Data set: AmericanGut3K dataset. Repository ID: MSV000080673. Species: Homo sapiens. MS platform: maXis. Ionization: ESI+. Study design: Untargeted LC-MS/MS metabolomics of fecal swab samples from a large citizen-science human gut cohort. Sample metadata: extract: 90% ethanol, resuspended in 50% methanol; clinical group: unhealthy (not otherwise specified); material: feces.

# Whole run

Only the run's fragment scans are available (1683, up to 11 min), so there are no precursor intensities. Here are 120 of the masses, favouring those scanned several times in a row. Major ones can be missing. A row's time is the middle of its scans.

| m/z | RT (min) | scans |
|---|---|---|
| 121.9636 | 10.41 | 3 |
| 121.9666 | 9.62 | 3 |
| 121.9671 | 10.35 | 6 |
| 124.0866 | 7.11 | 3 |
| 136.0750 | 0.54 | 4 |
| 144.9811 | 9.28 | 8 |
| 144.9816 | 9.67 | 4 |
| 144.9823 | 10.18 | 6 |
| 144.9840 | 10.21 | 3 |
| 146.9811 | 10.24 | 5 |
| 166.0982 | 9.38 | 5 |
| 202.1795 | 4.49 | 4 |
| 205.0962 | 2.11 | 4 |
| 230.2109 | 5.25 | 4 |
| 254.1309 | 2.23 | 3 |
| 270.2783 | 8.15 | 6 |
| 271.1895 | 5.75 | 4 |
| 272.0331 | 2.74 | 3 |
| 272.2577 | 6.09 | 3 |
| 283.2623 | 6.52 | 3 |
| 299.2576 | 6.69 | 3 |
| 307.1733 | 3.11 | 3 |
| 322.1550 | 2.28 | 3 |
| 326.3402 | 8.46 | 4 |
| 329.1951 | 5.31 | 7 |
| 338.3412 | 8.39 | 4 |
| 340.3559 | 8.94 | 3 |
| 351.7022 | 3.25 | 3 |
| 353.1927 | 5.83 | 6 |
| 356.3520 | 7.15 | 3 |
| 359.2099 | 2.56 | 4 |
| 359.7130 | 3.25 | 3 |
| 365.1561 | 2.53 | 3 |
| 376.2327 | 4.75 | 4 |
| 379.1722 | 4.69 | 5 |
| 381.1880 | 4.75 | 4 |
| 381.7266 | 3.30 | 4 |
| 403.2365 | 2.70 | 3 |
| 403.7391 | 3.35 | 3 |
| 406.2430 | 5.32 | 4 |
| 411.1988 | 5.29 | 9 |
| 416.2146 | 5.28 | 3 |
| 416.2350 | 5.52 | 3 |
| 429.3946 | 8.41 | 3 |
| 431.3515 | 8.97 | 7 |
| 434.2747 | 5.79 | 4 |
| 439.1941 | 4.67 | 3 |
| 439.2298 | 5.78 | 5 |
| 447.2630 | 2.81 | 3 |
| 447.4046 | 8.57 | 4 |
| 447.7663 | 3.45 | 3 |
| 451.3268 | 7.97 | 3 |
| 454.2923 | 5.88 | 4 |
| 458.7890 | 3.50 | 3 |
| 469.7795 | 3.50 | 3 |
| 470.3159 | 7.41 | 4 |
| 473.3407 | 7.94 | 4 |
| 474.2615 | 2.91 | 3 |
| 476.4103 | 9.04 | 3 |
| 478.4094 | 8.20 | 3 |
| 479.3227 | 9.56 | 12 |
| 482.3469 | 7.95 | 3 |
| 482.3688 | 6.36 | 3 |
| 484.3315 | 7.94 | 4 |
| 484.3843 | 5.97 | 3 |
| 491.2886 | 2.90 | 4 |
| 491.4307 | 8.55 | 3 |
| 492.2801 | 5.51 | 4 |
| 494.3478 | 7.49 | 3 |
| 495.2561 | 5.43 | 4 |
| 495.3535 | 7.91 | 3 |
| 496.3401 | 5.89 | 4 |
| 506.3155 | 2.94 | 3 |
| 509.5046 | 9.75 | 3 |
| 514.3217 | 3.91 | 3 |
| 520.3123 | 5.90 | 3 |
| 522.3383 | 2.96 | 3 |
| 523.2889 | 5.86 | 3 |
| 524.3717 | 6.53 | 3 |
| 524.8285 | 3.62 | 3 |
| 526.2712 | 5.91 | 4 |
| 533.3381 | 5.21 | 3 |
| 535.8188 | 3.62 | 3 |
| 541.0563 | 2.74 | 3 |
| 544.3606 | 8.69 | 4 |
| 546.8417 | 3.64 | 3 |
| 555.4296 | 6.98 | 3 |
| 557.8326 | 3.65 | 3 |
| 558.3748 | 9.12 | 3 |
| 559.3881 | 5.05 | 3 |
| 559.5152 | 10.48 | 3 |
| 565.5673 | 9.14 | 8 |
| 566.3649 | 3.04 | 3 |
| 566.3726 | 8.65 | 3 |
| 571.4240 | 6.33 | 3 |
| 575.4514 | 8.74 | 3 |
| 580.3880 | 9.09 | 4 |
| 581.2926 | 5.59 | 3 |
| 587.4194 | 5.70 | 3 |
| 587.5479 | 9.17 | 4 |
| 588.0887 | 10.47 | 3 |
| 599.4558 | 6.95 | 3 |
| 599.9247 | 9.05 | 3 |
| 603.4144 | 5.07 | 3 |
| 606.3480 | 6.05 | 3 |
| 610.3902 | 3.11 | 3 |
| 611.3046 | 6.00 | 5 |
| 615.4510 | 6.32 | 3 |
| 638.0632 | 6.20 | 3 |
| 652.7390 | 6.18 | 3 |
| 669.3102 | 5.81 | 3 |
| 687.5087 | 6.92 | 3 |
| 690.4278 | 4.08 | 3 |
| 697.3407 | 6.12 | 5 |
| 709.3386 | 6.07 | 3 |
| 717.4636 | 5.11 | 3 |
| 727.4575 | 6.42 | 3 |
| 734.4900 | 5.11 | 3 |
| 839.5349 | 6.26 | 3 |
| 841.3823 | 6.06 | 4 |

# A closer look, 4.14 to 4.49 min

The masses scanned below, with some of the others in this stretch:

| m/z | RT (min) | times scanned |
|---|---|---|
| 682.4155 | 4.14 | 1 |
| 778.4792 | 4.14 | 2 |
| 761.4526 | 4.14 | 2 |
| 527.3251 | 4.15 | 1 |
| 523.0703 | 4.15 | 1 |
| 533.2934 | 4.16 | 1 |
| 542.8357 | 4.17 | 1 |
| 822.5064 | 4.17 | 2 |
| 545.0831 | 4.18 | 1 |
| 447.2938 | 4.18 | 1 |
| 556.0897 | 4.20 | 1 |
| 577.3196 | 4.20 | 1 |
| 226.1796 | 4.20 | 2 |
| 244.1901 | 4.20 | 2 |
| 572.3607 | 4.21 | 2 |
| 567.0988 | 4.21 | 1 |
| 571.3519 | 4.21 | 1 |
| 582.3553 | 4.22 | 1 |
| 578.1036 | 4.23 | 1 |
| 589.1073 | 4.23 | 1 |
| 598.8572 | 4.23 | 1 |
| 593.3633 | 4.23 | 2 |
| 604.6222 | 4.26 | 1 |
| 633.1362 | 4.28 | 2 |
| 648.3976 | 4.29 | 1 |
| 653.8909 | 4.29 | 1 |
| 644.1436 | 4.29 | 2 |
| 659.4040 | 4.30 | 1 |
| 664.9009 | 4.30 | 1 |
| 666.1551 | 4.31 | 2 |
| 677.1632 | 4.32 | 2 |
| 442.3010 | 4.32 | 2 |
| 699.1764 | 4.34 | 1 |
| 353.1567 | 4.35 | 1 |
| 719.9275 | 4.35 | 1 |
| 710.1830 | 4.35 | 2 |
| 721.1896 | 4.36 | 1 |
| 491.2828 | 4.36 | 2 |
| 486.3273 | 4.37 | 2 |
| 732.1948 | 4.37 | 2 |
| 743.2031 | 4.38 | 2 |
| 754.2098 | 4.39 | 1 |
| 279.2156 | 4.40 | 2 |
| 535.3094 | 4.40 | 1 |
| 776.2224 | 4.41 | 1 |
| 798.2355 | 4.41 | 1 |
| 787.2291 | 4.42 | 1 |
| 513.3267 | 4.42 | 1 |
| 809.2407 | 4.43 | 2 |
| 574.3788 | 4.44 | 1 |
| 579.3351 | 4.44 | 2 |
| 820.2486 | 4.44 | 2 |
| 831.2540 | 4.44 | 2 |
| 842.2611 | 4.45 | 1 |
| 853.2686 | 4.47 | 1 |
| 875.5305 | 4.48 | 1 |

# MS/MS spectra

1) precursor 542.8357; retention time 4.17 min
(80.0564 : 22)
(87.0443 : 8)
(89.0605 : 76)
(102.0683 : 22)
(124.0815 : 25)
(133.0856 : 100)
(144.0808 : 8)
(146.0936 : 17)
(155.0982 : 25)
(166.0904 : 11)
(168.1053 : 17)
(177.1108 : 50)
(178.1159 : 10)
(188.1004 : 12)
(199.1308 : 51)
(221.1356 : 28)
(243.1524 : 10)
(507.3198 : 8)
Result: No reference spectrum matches. No confident formula. Small ions: 144.0808 C10H10N+, 89.0605 C4H9O2+, 87.0443 C4H7O2+. Often a marker: 89.0605 (polyethylene glycol unit); isomers are possible.

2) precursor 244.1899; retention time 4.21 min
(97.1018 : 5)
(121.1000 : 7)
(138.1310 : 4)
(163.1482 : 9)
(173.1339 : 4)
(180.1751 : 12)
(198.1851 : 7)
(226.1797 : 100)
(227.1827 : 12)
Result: C13H26NO3+; most likely C13H25NO3 as [M+H]+. No structure assigned. Likely class: Fatty Acyls.
Assigned peaks:
m/z 97.1018 C7H13+
m/z 121.1000 C9H13+
m/z 163.1482 C12H19+
m/z 180.1751 C12H22N+ loss of CH2O2 + H2O
m/z 198.1851 C12H24NO+ loss of CH2O2
m/z 226.1797 C13H24NO2+ loss of H2O
Candidates for C13H25NO3 [M+H]+, with the chance of each:
13-amino-13-oxotridecanoic acid, NC(=O)CCCCCCCCCCCC(=O)O (in silico) 21%
not listed 79%

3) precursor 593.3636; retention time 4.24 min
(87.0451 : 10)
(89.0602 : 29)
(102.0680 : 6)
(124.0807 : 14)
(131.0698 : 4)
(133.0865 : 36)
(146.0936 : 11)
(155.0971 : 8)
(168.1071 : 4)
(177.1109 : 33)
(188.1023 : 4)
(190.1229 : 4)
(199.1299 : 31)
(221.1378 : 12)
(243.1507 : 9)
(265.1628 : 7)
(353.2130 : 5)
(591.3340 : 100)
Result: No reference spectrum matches. No confident formula. Small ions: 89.0602 C4H9O2+. Often a marker: 89.0602 (polyethylene glycol unit); isomers are possible.

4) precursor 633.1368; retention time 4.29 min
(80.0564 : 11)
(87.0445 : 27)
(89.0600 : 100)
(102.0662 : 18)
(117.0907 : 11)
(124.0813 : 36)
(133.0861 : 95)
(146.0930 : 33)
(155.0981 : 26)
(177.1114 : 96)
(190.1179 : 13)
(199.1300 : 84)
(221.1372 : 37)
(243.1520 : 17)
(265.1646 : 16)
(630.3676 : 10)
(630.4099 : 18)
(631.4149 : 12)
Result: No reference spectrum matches. No confident formula. Small ions: 89.0600 C4H9O2+, 87.0445 C4H7O2+. Often a marker: 89.0600 (polyethylene glycol unit); isomers are possible.

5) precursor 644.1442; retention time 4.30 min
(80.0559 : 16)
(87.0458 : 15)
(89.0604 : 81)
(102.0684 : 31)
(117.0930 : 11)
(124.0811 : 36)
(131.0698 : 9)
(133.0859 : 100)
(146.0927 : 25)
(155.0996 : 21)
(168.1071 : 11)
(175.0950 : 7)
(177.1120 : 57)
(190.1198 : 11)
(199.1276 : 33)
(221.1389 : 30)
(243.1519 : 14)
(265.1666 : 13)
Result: Ion formula probably C26H30NO18+. A better scan would help confirm this.
Assigned peaks:
m/z 89.0604 C4H9O2+
m/z 131.0698 C6H11O3+
m/z 175.0950 C8H15O4+
m/z 221.1389 C10H21O5+
m/z 265.1666 C15H23NO3+•

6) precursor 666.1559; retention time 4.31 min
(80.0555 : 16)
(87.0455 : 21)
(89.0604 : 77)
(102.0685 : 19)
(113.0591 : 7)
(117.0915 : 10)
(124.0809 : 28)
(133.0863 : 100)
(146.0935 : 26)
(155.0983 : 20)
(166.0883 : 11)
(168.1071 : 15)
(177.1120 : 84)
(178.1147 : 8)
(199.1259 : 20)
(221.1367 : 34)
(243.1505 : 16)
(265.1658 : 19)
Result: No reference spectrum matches. No confident formula. Small ions: 117.0915 C6H13O2+, 89.0604 C4H9O2+. Often a marker: 89.0604 (polyethylene glycol unit); isomers are possible.

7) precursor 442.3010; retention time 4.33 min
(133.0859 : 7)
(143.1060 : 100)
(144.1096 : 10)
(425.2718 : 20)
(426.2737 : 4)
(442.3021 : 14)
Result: Likely CCCCCC(=O)OCCOCCOCCOCCOCCOCCOCCO (C20H40O9, [M+NH4]+). Likely class: Fatty Acyls.
Assigned peaks:
m/z 143.1060 C8H15O2+
m/z 425.2718 C20H41O9+ loss of NH3
m/z 442.3021 C20H44NO9+ (precursor)
Candidates for C20H40O9 [M+NH4]+, with the chance of each:
CCCCCC(=O)OCCOCCOCCOCCOCCOCCOCCO 75%
not listed 25%

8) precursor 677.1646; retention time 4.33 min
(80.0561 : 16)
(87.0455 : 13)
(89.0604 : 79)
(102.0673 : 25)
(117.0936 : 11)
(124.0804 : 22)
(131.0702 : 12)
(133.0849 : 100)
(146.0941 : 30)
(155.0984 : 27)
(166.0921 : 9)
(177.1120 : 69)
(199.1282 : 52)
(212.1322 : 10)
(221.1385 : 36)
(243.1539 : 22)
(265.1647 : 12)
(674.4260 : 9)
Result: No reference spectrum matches. No confident formula. Small ions: 89.0604 C4H9O2+. Often a marker: 89.0604 (polyethylene glycol unit); isomers are possible.

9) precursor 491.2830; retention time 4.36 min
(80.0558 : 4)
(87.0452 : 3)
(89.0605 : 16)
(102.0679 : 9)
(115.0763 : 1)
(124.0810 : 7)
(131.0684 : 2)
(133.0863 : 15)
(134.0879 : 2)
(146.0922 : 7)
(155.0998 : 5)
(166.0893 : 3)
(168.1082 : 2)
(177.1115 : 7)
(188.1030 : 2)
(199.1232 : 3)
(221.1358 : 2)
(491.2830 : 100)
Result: C22H44NaO10+; most likely C22H44O10 as [M+Na]+. No structure assigned. Another ion of the same compound would help confirm this.
Assigned peaks:
m/z 89.0605 C4H9O2+
m/z 491.2830 C22H44NaO10+ (precursor)

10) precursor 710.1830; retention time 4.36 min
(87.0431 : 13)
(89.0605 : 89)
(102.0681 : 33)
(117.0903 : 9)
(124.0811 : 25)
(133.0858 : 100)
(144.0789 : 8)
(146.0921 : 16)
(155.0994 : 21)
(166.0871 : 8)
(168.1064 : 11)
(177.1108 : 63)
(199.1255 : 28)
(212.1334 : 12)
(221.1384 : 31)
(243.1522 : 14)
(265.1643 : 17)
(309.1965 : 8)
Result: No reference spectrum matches. No confident formula. Small ions: 89.0605 C4H9O2+, 87.0431 C4H7O2+. Often a marker: 89.0605 (polyethylene glycol unit); isomers are possible.

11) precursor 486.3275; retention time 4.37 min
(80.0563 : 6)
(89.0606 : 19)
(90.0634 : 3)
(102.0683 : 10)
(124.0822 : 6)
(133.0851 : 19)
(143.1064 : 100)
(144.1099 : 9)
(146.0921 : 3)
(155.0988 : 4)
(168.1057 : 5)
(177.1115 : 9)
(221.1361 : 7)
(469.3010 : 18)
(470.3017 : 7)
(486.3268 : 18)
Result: Comes out with scan 9, and together they fit one molecule, C22H44O10, as [M+Na]+ there and [M+NH4]+ here. So this ion is probably C22H48NO10+.
Assigned peaks:
m/z 89.0606 C4H9O2+
m/z 143.1064 C8H15O2+
m/z 469.3010 C22H45O10+ loss of NH3
m/z 486.3268 C22H48NO10+ (precursor)
Candidates for C22H44O10 [M+NH4]+, with the chance of each:
CCCCCC(=O)OCCOCCOCCOCCOCCOCCOCCOCCO 45%
not listed 55%

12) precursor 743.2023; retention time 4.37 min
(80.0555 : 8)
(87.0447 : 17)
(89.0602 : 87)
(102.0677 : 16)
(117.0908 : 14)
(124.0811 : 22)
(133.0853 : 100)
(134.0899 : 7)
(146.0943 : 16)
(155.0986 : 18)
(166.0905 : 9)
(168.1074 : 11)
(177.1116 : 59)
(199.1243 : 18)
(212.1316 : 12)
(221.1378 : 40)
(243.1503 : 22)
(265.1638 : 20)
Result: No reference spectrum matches. No confident formula. Small ions: 89.0602 C4H9O2+, 87.0447 C4H7O2+. Often a marker: 89.0602 (polyethylene glycol unit); isomers are possible.

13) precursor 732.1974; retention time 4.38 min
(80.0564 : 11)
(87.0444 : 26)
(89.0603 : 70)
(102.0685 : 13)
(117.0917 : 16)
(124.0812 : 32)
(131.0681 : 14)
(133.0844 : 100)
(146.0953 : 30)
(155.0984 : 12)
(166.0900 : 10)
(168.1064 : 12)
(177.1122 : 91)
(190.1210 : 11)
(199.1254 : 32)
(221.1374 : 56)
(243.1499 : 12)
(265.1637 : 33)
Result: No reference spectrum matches. No confident formula. Small ions: 117.0917 C6H13O2+, 89.0603 C4H9O2+, 87.0444 C4H7O2+. Often a marker: 89.0603 (polyethylene glycol unit); isomers are possible.

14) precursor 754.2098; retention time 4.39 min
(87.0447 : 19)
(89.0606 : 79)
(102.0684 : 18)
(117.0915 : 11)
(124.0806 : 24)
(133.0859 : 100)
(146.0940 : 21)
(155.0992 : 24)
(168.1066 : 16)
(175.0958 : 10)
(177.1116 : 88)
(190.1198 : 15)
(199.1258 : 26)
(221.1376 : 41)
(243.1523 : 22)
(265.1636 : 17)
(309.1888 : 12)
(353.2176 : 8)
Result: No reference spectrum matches. No confident formula. Small ions: 117.0915 C6H13O2+, 87.0447 C4H7O2+.

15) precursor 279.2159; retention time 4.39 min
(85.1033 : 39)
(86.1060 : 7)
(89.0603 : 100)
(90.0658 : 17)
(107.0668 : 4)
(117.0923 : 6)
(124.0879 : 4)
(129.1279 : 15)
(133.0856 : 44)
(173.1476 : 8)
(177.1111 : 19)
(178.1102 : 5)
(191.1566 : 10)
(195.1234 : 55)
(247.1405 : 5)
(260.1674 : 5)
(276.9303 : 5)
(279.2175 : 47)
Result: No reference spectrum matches. Formula candidates: C14H31O5+ 0.40. Small ions: 129.1279 C8H17O+, 89.0603 C4H9O2+. Often a marker: 89.0603 (polyethylene glycol unit); isomers are possible.

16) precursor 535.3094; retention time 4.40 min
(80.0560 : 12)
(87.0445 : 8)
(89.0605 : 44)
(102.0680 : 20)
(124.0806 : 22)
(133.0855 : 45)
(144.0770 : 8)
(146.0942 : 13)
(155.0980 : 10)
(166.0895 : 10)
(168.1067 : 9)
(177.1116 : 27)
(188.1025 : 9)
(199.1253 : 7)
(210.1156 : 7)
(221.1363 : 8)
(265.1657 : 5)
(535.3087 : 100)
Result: C24H48NaO11+; most likely C24H48O11 as [M+Na]+. No structure assigned. Another ion of the same compound would help confirm this.
Assigned peaks:
m/z 87.0445 C4H7O2+
m/z 89.0605 C4H9O2+
m/z 265.1657 C12H25O6+
m/z 535.3087 C24H48NaO11+ (precursor)

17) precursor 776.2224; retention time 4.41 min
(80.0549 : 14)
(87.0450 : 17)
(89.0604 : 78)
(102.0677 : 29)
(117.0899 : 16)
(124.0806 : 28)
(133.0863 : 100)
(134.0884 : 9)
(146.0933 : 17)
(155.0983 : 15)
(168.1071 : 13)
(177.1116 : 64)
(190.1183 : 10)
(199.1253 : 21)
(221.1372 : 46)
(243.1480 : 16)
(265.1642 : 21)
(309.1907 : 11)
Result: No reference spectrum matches. No confident formula. Small ions: 89.0604 C4H9O2+. Often a marker: 89.0604 (polyethylene glycol unit); isomers are possible.

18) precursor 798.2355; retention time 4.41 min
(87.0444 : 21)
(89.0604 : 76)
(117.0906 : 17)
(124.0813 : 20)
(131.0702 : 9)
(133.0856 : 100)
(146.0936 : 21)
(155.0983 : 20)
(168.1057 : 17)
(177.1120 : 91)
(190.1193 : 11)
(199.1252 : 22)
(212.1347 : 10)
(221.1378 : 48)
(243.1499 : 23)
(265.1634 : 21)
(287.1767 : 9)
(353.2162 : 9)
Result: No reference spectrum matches. No confident formula. Small ions: 89.0604 C4H9O2+, 87.0444 C4H7O2+. Often a marker: 89.0604 (polyethylene glycol unit); isomers are possible.

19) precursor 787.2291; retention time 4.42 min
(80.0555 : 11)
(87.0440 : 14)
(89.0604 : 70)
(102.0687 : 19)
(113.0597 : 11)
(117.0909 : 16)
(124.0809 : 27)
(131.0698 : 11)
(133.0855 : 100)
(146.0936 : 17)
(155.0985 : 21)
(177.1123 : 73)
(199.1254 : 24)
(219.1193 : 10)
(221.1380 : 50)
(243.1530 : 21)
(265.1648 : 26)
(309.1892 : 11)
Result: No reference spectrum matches. No confident formula. Small ions: 113.0597 C6H9O2+, 89.0604 C4H9O2+, 87.0440 C4H7O2+. Often a marker: 89.0604 (polyethylene glycol unit); isomers are possible.

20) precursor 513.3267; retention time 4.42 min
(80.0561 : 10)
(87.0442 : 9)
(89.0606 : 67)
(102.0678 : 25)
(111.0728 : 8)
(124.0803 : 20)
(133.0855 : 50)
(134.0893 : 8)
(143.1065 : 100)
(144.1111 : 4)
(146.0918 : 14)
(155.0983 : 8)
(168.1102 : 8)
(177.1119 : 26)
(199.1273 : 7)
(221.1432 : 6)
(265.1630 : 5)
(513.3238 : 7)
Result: Appears at about the same time as scan 16, and together they fit one molecule, C24H48O11, as [M+Na]+ there and [M+H]+ here. So this ion is probably C24H49O11+.
Assigned peaks:
m/z 87.0442 C4H7O2+
m/z 143.1065 C8H15O2+
m/z 265.1630 C12H25O6+
m/z 513.3238 C24H49O11+ (precursor)

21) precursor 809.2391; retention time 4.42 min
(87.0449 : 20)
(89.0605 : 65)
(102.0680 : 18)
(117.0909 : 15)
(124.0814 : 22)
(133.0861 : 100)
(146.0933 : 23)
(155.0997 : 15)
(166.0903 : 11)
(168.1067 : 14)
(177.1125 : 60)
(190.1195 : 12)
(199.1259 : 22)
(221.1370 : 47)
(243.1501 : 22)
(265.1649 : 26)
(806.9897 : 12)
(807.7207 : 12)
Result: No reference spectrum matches. No confident formula. Small ions: 89.0605 C4H9O2+, 87.0449 C4H7O2+. Often a marker: 89.0605 (polyethylene glycol unit); isomers are possible.

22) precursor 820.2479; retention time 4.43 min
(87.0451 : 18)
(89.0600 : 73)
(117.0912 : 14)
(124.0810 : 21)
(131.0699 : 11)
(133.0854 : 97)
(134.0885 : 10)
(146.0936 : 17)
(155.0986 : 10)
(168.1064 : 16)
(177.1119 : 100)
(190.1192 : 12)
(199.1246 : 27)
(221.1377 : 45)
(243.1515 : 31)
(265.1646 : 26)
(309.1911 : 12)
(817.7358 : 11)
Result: Ion formula probably C34H46NO22+. A better scan would help confirm this.
Assigned peaks:
m/z 89.0600 C4H9O2+
m/z 117.0912 C6H13O2+
m/z 131.0699 C6H11O3+
m/z 221.1377 C10H21O5+
m/z 265.1646 C12H25O6+
m/z 309.1911 C14H29O7+

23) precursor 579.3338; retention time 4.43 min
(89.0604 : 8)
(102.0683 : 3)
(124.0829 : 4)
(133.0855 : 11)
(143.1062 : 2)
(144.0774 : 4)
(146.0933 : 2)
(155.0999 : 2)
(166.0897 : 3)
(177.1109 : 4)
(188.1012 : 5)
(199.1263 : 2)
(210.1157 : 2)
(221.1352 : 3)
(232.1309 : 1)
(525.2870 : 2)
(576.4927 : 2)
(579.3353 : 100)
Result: Ion formula probably C26H52NaO12+. Another ion of the same compound would help confirm this.
Assigned peaks:
m/z 89.0604 C4H9O2+
m/z 143.1062 C8H15O2+
m/z 579.3353 C26H52NaO12+ (precursor)

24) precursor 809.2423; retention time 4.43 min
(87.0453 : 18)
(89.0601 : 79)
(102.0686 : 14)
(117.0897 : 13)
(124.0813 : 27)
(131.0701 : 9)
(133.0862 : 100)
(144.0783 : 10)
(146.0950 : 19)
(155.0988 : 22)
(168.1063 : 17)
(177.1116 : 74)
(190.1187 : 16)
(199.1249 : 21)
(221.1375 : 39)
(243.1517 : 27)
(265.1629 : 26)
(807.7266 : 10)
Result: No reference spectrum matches. No confident formula. Small ions: 89.0601 C4H9O2+. Often a marker: 89.0601 (polyethylene glycol unit); isomers are possible.

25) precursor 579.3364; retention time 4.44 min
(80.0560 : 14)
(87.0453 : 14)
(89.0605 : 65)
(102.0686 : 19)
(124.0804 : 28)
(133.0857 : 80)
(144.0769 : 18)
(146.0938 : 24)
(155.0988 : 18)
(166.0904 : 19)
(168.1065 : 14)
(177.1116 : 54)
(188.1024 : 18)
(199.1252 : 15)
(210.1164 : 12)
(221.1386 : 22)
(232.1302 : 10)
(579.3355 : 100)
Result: Ion formula probably C26H52NaO12+. Another ion of the same compound would help confirm this.
Assigned peaks:
m/z 89.0605 C4H9O2+
m/z 221.1386 C10H21O5+
m/z 579.3355 C26H52NaO12+ (precursor)

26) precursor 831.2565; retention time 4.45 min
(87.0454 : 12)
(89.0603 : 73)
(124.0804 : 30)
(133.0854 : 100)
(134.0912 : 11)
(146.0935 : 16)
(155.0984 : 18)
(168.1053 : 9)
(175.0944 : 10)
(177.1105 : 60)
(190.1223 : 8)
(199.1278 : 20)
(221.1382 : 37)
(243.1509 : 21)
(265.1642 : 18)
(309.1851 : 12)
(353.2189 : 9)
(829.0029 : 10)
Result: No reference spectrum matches. No confident formula. Small ions: 89.0603 C4H9O2+. Often a marker: 89.0603 (polyethylene glycol unit); isomers are possible.

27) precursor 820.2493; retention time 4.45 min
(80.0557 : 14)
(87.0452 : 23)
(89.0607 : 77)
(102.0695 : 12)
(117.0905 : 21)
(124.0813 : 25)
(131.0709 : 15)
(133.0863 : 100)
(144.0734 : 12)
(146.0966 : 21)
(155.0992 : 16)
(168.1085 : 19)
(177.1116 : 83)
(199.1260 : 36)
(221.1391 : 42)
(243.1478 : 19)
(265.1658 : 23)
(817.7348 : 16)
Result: Ion formula probably C34H46NO22+. A better scan would help confirm this.
Assigned peaks:
m/z 117.0905 C6H13O2+
m/z 131.0709 C6H11O3+
m/z 221.1391 C10H21O5+
m/z 265.1658 C15H23NO3+•

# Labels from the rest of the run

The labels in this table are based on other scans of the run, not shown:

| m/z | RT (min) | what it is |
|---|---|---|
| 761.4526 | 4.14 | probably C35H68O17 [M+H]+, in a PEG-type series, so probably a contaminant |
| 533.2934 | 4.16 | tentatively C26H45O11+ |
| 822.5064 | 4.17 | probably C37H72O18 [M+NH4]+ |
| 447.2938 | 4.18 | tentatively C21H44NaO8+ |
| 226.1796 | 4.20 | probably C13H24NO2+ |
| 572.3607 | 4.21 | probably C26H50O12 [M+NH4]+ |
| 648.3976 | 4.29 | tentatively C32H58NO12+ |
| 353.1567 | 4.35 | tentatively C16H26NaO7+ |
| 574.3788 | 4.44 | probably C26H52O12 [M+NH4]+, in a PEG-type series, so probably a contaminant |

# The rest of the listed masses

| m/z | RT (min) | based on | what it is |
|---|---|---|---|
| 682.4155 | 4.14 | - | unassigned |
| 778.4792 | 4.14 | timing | probably [M+NH4]+ of the molecule that gives 761.4526 (C35H68O17), in a PEG-type series, so probably a contaminant |
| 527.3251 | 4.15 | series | probably a PEG-type polymer or detergent, in a series 44.026 Da apart in neutral mass |
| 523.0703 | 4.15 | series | probably a PEG-type polymer or detergent, in a series 44.026 Da apart in neutral mass |
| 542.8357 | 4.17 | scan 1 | unassigned |
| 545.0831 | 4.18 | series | probably a PEG-type polymer or detergent, in a series 44.026 Da apart in neutral mass |
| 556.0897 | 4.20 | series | probably a PEG-type polymer or detergent, in a series 44.026 Da apart in neutral mass |
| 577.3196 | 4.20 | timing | probably [M+Na]+ of the molecule that gives 572.3607 (C26H50O12) |
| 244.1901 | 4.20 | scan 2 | probably C13H25NO3 [M+H]+ |
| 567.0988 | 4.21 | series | probably a PEG-type polymer or detergent, in a series 44.026 Da apart in neutral mass |
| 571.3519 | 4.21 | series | probably a PEG-type polymer or detergent, in a series 44.026 Da apart in neutral mass |
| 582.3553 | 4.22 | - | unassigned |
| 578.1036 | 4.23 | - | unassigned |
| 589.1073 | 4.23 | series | probably a PEG-type polymer or detergent, in a series 44.026 Da apart in neutral mass |
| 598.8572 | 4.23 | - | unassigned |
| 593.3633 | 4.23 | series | probably a PEG-type polymer or detergent, in a series 44.026 Da apart in neutral mass |
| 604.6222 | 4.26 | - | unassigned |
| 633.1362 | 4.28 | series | probably a PEG-type polymer or detergent, in a series 44.026 Da apart in neutral mass |
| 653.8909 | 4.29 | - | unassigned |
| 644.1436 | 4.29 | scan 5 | tentatively C26H30NO18+, in a PEG-type series, so probably a contaminant |
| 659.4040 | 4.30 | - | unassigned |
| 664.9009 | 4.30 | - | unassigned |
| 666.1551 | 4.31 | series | probably a PEG-type polymer or detergent, in a series 44.026 Da apart in neutral mass |
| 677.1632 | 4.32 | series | probably a PEG-type polymer or detergent, in a series 44.026 Da apart in neutral mass |
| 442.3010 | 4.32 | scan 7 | likely CCCCCC(=O)OCCOCCOCCOCCOCCOCCOCCO, C20H40O9 [M+NH4]+, usually a lab contaminant |
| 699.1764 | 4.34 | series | probably a PEG-type polymer or detergent, in a series 44.026 Da apart in neutral mass |
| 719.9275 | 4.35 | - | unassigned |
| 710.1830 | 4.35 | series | probably a PEG-type polymer or detergent, in a series 44.026 Da apart in neutral mass |
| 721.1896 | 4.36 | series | probably a PEG-type polymer or detergent, in a series 44.026 Da apart in neutral mass |
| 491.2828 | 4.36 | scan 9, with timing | probably [M+Na]+ of the molecule that gives 486.3273 (C22H44O10), in a PEG-type series, so probably a contaminant |
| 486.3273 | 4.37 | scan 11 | probably C22H44O10 [M+NH4]+, in a PEG-type series, so probably a contaminant |
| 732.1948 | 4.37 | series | probably a PEG-type polymer or detergent, in a series 44.026 Da apart in neutral mass |
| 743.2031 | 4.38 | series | probably a PEG-type polymer or detergent, in a series 44.026 Da apart in neutral mass |
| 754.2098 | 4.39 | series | probably a PEG-type polymer or detergent, in a series 44.026 Da apart in neutral mass |
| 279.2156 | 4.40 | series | probably a PEG-type polymer or detergent, in a series 44.026 Da apart in neutral mass |
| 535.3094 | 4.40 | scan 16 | probably C24H48O11 [M+Na]+ |
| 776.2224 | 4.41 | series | probably a PEG-type polymer or detergent, in a series 44.026 Da apart in neutral mass |
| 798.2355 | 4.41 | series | probably a PEG-type polymer or detergent, in a series 44.026 Da apart in neutral mass |
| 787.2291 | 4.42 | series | probably a PEG-type polymer or detergent, in a series 44.026 Da apart in neutral mass |
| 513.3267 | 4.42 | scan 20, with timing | probably [M+H]+ of the molecule that gives 535.3094 (C24H48O11) |
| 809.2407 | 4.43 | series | probably a PEG-type polymer or detergent, in a series 44.026 Da apart in neutral mass |
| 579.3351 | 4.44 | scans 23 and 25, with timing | probably [M+Na]+ of the molecule that gives 574.3788 (C26H52O12), in a PEG-type series, so probably a contaminant |
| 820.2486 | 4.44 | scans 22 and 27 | tentatively C34H46NO22+, in a PEG-type series, so probably a contaminant |
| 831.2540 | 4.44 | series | probably a PEG-type polymer or detergent, in a series 44.026 Da apart in neutral mass |
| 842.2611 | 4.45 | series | probably a PEG-type polymer or detergent, in a series 44.026 Da apart in neutral mass |
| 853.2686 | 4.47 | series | probably a PEG-type polymer or detergent, in a series 44.026 Da apart in neutral mass |
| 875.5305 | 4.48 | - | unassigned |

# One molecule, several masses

- At 4.14 min, 2 masses probably come from one molecule, C35H68O17, in a PEG-type series, so probably a contaminant: 761.4526 [M+H]+ and 778.4792 [M+NH4]+.
- At 4.21 min, 2 masses probably come from one molecule, C26H50O12: 572.3607 [M+NH4]+ and 577.3196 [M+Na]+.
- At 4.37 min, 2 masses probably come from one molecule, C22H44O10, in a PEG-type series, so probably a contaminant: 486.3273 [M+NH4]+ and 491.2828 [M+Na]+.
- At 4.40 min, 2 masses probably come from one molecule, C24H48O11: 535.3094 [M+Na]+ and 513.3267 [M+H]+.
- At 4.44 min, 2 masses probably come from one molecule, C26H52O12, in a PEG-type series, so probably a contaminant: 574.3788 [M+NH4]+ and 579.3351 [M+Na]+.